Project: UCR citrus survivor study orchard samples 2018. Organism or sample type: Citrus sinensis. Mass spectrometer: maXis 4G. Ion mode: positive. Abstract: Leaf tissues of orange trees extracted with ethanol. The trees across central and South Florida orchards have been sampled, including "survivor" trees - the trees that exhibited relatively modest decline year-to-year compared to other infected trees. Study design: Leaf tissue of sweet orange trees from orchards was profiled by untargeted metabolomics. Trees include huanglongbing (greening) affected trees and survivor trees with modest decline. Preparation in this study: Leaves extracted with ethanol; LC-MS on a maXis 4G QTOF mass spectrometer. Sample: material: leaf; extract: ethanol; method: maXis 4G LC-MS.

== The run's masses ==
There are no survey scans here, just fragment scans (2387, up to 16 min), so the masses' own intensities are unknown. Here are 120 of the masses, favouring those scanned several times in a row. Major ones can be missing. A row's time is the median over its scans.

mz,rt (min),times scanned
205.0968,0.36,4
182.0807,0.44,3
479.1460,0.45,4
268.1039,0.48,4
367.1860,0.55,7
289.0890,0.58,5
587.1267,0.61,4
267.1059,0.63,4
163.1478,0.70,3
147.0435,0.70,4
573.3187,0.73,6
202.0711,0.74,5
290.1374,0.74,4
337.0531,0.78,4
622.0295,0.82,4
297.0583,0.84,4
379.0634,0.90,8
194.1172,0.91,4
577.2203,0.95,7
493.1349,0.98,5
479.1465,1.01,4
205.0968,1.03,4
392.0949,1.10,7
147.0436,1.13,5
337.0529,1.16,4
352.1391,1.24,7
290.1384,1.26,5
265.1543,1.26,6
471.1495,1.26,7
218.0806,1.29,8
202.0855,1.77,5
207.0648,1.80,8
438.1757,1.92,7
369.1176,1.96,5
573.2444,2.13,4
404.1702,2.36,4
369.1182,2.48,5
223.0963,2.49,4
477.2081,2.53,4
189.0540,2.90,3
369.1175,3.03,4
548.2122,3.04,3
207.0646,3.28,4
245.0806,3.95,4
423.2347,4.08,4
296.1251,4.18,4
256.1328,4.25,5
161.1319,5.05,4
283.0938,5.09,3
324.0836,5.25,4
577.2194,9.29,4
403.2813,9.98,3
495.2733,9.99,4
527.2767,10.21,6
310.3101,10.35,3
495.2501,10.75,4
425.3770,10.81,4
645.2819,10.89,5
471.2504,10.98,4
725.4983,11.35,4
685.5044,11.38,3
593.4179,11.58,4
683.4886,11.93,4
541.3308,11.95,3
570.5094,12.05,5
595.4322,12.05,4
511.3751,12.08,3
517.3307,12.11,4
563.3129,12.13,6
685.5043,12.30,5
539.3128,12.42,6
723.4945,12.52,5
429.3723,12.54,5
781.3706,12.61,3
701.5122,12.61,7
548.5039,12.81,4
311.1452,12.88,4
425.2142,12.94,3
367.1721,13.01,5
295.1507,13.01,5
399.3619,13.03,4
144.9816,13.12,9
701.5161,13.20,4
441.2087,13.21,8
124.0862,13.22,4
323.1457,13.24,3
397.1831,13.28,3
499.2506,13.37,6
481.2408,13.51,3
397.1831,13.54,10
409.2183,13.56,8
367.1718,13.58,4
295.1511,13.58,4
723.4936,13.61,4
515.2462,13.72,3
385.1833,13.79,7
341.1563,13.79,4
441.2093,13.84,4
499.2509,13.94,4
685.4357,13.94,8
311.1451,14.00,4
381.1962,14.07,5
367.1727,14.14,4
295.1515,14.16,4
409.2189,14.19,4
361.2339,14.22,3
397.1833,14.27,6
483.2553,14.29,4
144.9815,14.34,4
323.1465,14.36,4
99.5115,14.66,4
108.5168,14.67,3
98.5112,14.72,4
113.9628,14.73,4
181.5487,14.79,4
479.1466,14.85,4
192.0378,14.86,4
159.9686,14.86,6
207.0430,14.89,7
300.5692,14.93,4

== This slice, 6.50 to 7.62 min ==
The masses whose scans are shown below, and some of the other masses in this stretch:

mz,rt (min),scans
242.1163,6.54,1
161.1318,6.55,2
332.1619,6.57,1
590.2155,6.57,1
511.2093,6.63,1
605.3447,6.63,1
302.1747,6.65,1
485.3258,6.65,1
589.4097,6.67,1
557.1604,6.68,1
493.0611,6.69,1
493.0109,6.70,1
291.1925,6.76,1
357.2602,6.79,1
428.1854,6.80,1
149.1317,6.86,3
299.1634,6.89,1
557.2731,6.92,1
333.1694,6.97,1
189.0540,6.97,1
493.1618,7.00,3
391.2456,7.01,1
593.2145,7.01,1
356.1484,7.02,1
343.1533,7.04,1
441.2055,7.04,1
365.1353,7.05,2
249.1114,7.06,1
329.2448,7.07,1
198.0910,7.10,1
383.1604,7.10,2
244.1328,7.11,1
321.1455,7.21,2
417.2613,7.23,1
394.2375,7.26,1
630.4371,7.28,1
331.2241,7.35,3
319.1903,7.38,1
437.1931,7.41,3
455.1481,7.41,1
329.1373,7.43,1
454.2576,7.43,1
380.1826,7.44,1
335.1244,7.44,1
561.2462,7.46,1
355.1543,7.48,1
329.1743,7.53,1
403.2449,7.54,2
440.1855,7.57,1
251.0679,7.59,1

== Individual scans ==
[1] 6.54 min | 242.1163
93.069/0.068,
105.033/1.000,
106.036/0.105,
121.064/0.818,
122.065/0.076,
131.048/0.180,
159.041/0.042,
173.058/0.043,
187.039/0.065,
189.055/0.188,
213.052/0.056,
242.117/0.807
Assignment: Ion formula C15H16NO2+; adduct and structure open. (p = 1.00)

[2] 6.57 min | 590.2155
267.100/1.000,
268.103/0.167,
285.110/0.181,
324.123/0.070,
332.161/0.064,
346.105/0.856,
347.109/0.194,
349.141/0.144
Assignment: Tentative composition C34H33NNaO7+. (p = 0.65)

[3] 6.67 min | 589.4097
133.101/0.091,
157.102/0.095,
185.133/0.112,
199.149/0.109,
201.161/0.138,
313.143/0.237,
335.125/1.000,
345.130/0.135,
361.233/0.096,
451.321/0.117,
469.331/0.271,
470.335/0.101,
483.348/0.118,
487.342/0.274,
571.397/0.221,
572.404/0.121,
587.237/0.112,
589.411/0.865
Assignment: Losses from the precursor: H2O to 571.397. By mass alone: 133.101 C10H13+.

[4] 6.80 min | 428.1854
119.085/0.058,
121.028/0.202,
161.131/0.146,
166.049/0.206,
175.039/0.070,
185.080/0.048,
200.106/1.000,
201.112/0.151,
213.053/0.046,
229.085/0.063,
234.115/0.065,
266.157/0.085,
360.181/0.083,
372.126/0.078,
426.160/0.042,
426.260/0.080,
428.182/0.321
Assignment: By mass alone: 161.131 C12H17+, 119.085 C9H11+.

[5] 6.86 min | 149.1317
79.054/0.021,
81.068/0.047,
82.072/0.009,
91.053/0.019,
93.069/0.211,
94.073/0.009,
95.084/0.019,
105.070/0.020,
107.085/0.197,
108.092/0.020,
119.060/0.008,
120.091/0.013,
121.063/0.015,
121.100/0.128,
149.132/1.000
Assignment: Ion formula C11H17+; adduct and structure open. (p = 1.00)

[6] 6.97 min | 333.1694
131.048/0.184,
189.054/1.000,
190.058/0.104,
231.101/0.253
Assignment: Ion C19H25O5+, likely [M+H]+ of C19H24O5; structure open. (p = 1.00) Likely class: Coumarins and derivatives.

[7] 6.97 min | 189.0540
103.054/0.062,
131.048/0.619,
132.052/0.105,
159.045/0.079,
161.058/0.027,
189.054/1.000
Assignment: Ion formula C11H9O3+; adduct and structure open. Possibly formed in the source. (p = 0.96)

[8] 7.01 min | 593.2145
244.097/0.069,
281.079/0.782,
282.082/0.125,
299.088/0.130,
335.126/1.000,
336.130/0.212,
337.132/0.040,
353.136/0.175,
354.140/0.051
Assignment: Ion C34H34NaO8+, likely [M+Na]+ of C34H34O8; structure open. (p = 0.93) Likely class: Coumarins and derivatives.

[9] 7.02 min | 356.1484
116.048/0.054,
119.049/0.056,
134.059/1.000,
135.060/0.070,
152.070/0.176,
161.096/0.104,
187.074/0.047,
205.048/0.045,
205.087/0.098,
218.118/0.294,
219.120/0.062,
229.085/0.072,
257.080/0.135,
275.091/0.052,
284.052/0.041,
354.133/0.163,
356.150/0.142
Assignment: Ion C20H22NO5+, likely [M+H]+ of C20H21NO5; structure open. (p = 0.91)

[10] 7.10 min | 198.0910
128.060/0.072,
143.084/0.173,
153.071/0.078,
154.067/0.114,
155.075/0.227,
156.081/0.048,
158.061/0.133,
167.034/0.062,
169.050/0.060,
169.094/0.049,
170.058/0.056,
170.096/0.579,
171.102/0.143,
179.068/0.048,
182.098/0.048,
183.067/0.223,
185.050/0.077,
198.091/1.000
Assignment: Losses from the precursor: CO to 170.096. Tentative composition C13H12NO+. The call may need more than this one scan. (p = 0.82)

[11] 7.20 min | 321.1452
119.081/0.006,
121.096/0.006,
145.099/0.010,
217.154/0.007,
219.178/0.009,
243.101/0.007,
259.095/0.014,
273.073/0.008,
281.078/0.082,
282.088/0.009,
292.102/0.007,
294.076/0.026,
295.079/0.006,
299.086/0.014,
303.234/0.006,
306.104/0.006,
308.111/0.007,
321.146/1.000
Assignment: Ion formula C19H22NaO3+; adduct and structure open. Another ion of the same compound would help confirm this.

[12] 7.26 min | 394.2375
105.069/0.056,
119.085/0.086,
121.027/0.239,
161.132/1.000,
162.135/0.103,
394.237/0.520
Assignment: Tentative composition C25H32NO3+. (p = 0.85)

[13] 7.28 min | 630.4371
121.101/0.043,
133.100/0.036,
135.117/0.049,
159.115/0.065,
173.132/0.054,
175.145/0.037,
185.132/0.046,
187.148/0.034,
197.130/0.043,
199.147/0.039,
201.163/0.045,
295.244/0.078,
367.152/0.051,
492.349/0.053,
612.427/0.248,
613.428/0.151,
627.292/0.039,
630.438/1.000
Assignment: By mass alone: 173.132 C13H17+.

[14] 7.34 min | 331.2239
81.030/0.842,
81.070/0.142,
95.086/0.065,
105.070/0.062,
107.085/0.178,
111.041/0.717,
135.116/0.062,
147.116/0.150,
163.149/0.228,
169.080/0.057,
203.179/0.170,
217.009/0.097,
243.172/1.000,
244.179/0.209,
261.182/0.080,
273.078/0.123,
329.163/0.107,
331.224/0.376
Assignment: Tentative composition C19H32NaO3+. (p = 0.71).
Chance of each structure for C19H32O3 [M+Na]+:
  CC1=CC2C(CC1OC(=O)C(C)C)C(C)CCC2C(C)(C)O (23%)
  something else (77%)

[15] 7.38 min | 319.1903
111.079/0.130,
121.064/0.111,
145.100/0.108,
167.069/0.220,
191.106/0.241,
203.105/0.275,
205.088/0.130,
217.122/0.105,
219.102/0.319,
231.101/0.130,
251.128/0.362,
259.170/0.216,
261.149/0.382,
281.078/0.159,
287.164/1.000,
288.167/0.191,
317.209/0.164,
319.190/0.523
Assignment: Losses from the precursor: CH4O to 287.164, C5H8 to 251.128. Ion C19H27O4+, likely [M+H]+ of C19H26O4; structure open.

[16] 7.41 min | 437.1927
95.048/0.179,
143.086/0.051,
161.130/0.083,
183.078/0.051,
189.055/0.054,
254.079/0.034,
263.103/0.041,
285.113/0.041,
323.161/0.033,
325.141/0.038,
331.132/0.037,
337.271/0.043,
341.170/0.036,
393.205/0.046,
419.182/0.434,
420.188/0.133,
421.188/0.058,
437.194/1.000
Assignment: Losses from the precursor: H2O to 419.182. Tentative composition C24H30NaO6+.

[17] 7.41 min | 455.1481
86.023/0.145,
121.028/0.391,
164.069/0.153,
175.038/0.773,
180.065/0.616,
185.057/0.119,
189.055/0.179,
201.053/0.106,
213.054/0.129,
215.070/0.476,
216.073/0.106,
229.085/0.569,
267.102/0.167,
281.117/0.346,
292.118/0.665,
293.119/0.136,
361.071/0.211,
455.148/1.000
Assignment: By mass alone: 86.023 C3H4NO2+.

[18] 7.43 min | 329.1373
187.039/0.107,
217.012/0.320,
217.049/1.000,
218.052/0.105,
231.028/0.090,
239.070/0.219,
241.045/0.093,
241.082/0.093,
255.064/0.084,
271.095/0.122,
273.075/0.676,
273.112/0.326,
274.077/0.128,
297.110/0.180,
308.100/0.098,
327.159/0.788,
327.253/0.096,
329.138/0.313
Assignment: Losses from the precursor: CH4O to 297.110, C4H8 to 273.075. Ion C19H21O5+, likely [M+H]+ of C19H20O5; structure open. (p = 0.83).
Chance of each structure for C19H20O5 [M+H]+:
  Clausenidin, C=CC(C)(C)c1c2c(c(O)c3ccc(=O)oc13)C(=O)CC(C)(C)O2 (44%)
  CCC(=O)OC1COc2c(CC=C(C)C)c(=O)oc3cccc1c23 (5%)
  something else (51%)

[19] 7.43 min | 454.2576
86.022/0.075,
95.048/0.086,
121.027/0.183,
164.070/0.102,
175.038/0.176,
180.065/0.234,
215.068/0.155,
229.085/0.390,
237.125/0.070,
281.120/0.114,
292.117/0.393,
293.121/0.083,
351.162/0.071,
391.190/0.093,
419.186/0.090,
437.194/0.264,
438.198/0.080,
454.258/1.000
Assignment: By mass alone: 95.048 C6H7O+.

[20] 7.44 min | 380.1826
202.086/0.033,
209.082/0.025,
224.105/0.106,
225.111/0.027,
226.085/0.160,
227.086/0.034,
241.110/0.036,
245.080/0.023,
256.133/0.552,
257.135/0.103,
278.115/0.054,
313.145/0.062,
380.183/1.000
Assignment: Ion C21H27NNaO4+, likely [M+Na]+ of C21H27NO4; structure open. (p = 0.93)

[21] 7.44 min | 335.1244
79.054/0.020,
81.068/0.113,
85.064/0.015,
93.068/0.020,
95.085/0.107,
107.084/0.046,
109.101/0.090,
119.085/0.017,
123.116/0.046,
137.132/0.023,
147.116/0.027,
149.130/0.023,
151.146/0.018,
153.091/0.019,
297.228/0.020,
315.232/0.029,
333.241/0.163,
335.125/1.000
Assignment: Ion C19H20NaO4+, likely [M+Na]+ of C19H20O4; structure open. Another ion of the same compound would help confirm this. (p = 0.77)

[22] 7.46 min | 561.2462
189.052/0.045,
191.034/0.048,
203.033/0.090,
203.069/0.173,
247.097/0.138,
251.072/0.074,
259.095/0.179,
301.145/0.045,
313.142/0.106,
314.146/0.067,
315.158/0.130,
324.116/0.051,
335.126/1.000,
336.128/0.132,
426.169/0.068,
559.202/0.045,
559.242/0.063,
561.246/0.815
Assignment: Tentative composition C31H38NaO8+. A better scan would help confirm this. (p = 0.80)

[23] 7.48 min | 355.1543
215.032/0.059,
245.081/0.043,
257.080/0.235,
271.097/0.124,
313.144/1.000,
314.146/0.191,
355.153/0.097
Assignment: Losses from the precursor: C2H2O to 313.144. Tentative composition C22H19N4O+. (p = 0.57).
Chance of each structure for C22H18N4O [M+H]+:
  N-{3-[(2-phenylquinazolin-4-yl)amino]phenyl}acetamide, CC(=O)Nc1cccc(Nc2nc(-c3ccccc3)nc3ccccc23)c1 (14%)
  N-[4-[(2-phenylquinazolin-4-yl)amino]phenyl]acetamide, CC(=O)Nc1ccc(Nc2nc(-c3ccccc3)nc3ccccc23)cc1 (6%)
  something else (80%)

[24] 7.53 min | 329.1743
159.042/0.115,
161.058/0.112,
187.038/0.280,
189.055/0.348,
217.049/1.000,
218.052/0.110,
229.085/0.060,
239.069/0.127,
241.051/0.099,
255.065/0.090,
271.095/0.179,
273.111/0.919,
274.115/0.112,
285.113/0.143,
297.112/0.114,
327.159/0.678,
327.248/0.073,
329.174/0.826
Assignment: Ion C20H25O4+, likely [M+H]+ of C20H24O4; structure open. (p = 0.98)

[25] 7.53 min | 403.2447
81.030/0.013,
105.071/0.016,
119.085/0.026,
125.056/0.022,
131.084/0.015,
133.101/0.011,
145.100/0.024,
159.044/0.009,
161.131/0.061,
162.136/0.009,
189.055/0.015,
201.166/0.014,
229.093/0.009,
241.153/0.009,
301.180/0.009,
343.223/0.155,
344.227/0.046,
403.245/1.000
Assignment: Losses from the precursor: C2H4O2 to 343.223. Ion formula C22H36NaO5+; adduct and structure open. A better scan would help confirm this. (p = 0.90)

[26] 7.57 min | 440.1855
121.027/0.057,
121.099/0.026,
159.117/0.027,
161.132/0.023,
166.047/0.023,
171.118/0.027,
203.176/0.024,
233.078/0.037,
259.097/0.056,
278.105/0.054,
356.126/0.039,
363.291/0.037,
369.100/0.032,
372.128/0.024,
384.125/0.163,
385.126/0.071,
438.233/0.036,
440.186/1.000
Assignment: No confident match or formula.

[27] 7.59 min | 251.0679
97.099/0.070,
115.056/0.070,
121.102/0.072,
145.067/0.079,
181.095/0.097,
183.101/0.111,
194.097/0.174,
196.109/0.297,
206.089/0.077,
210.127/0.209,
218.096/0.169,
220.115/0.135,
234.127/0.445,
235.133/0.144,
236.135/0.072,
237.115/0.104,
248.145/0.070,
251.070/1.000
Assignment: Unassigned.

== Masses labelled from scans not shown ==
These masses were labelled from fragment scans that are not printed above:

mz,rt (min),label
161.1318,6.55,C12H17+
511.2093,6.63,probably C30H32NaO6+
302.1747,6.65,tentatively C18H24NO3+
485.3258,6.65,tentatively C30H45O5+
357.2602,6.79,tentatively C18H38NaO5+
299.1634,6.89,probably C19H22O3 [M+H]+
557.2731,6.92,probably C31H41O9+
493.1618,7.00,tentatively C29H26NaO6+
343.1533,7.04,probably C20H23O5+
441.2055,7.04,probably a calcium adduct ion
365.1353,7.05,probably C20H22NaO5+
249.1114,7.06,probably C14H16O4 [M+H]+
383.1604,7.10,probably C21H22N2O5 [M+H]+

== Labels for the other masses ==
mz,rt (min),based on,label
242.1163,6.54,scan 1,C15H16NO2+
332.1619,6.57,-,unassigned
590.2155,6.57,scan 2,tentatively C34H33NNaO7+
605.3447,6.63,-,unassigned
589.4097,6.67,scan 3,unassigned
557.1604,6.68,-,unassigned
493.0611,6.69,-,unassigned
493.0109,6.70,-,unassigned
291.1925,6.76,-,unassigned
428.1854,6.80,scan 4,unassigned
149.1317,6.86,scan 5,C11H17+
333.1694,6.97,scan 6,probably C19H24O5 [M+H]+
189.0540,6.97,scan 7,probably C11H9O3+
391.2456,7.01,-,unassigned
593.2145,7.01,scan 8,probably C34H34O8 [M+Na]+
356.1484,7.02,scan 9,probably C20H21NO5 [M+H]+
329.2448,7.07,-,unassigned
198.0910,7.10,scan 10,tentatively C13H12NO+
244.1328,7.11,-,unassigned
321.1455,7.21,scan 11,probably C19H22NaO3+
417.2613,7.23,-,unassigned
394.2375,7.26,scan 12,tentatively C25H32NO3+
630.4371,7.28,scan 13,unassigned
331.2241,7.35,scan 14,tentatively C19H32NaO3+
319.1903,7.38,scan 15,probably C19H26O4 [M+H]+
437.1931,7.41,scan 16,tentatively C24H30NaO6+
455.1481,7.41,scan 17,unassigned
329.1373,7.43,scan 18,probably C19H20O5 [M+H]+
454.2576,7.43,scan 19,unassigned
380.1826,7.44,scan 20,probably C21H27NO4 [M+Na]+
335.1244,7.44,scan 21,probably C19H20O4 [M+Na]+
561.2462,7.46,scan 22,tentatively C31H38NaO8+
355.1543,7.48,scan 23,tentatively C22H19N4O+
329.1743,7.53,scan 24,probably C20H24O4 [M+H]+
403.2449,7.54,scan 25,probably C22H36NaO5+
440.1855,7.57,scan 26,unassigned
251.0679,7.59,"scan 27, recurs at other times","unassigned (perhaps background, or a peak's tail)"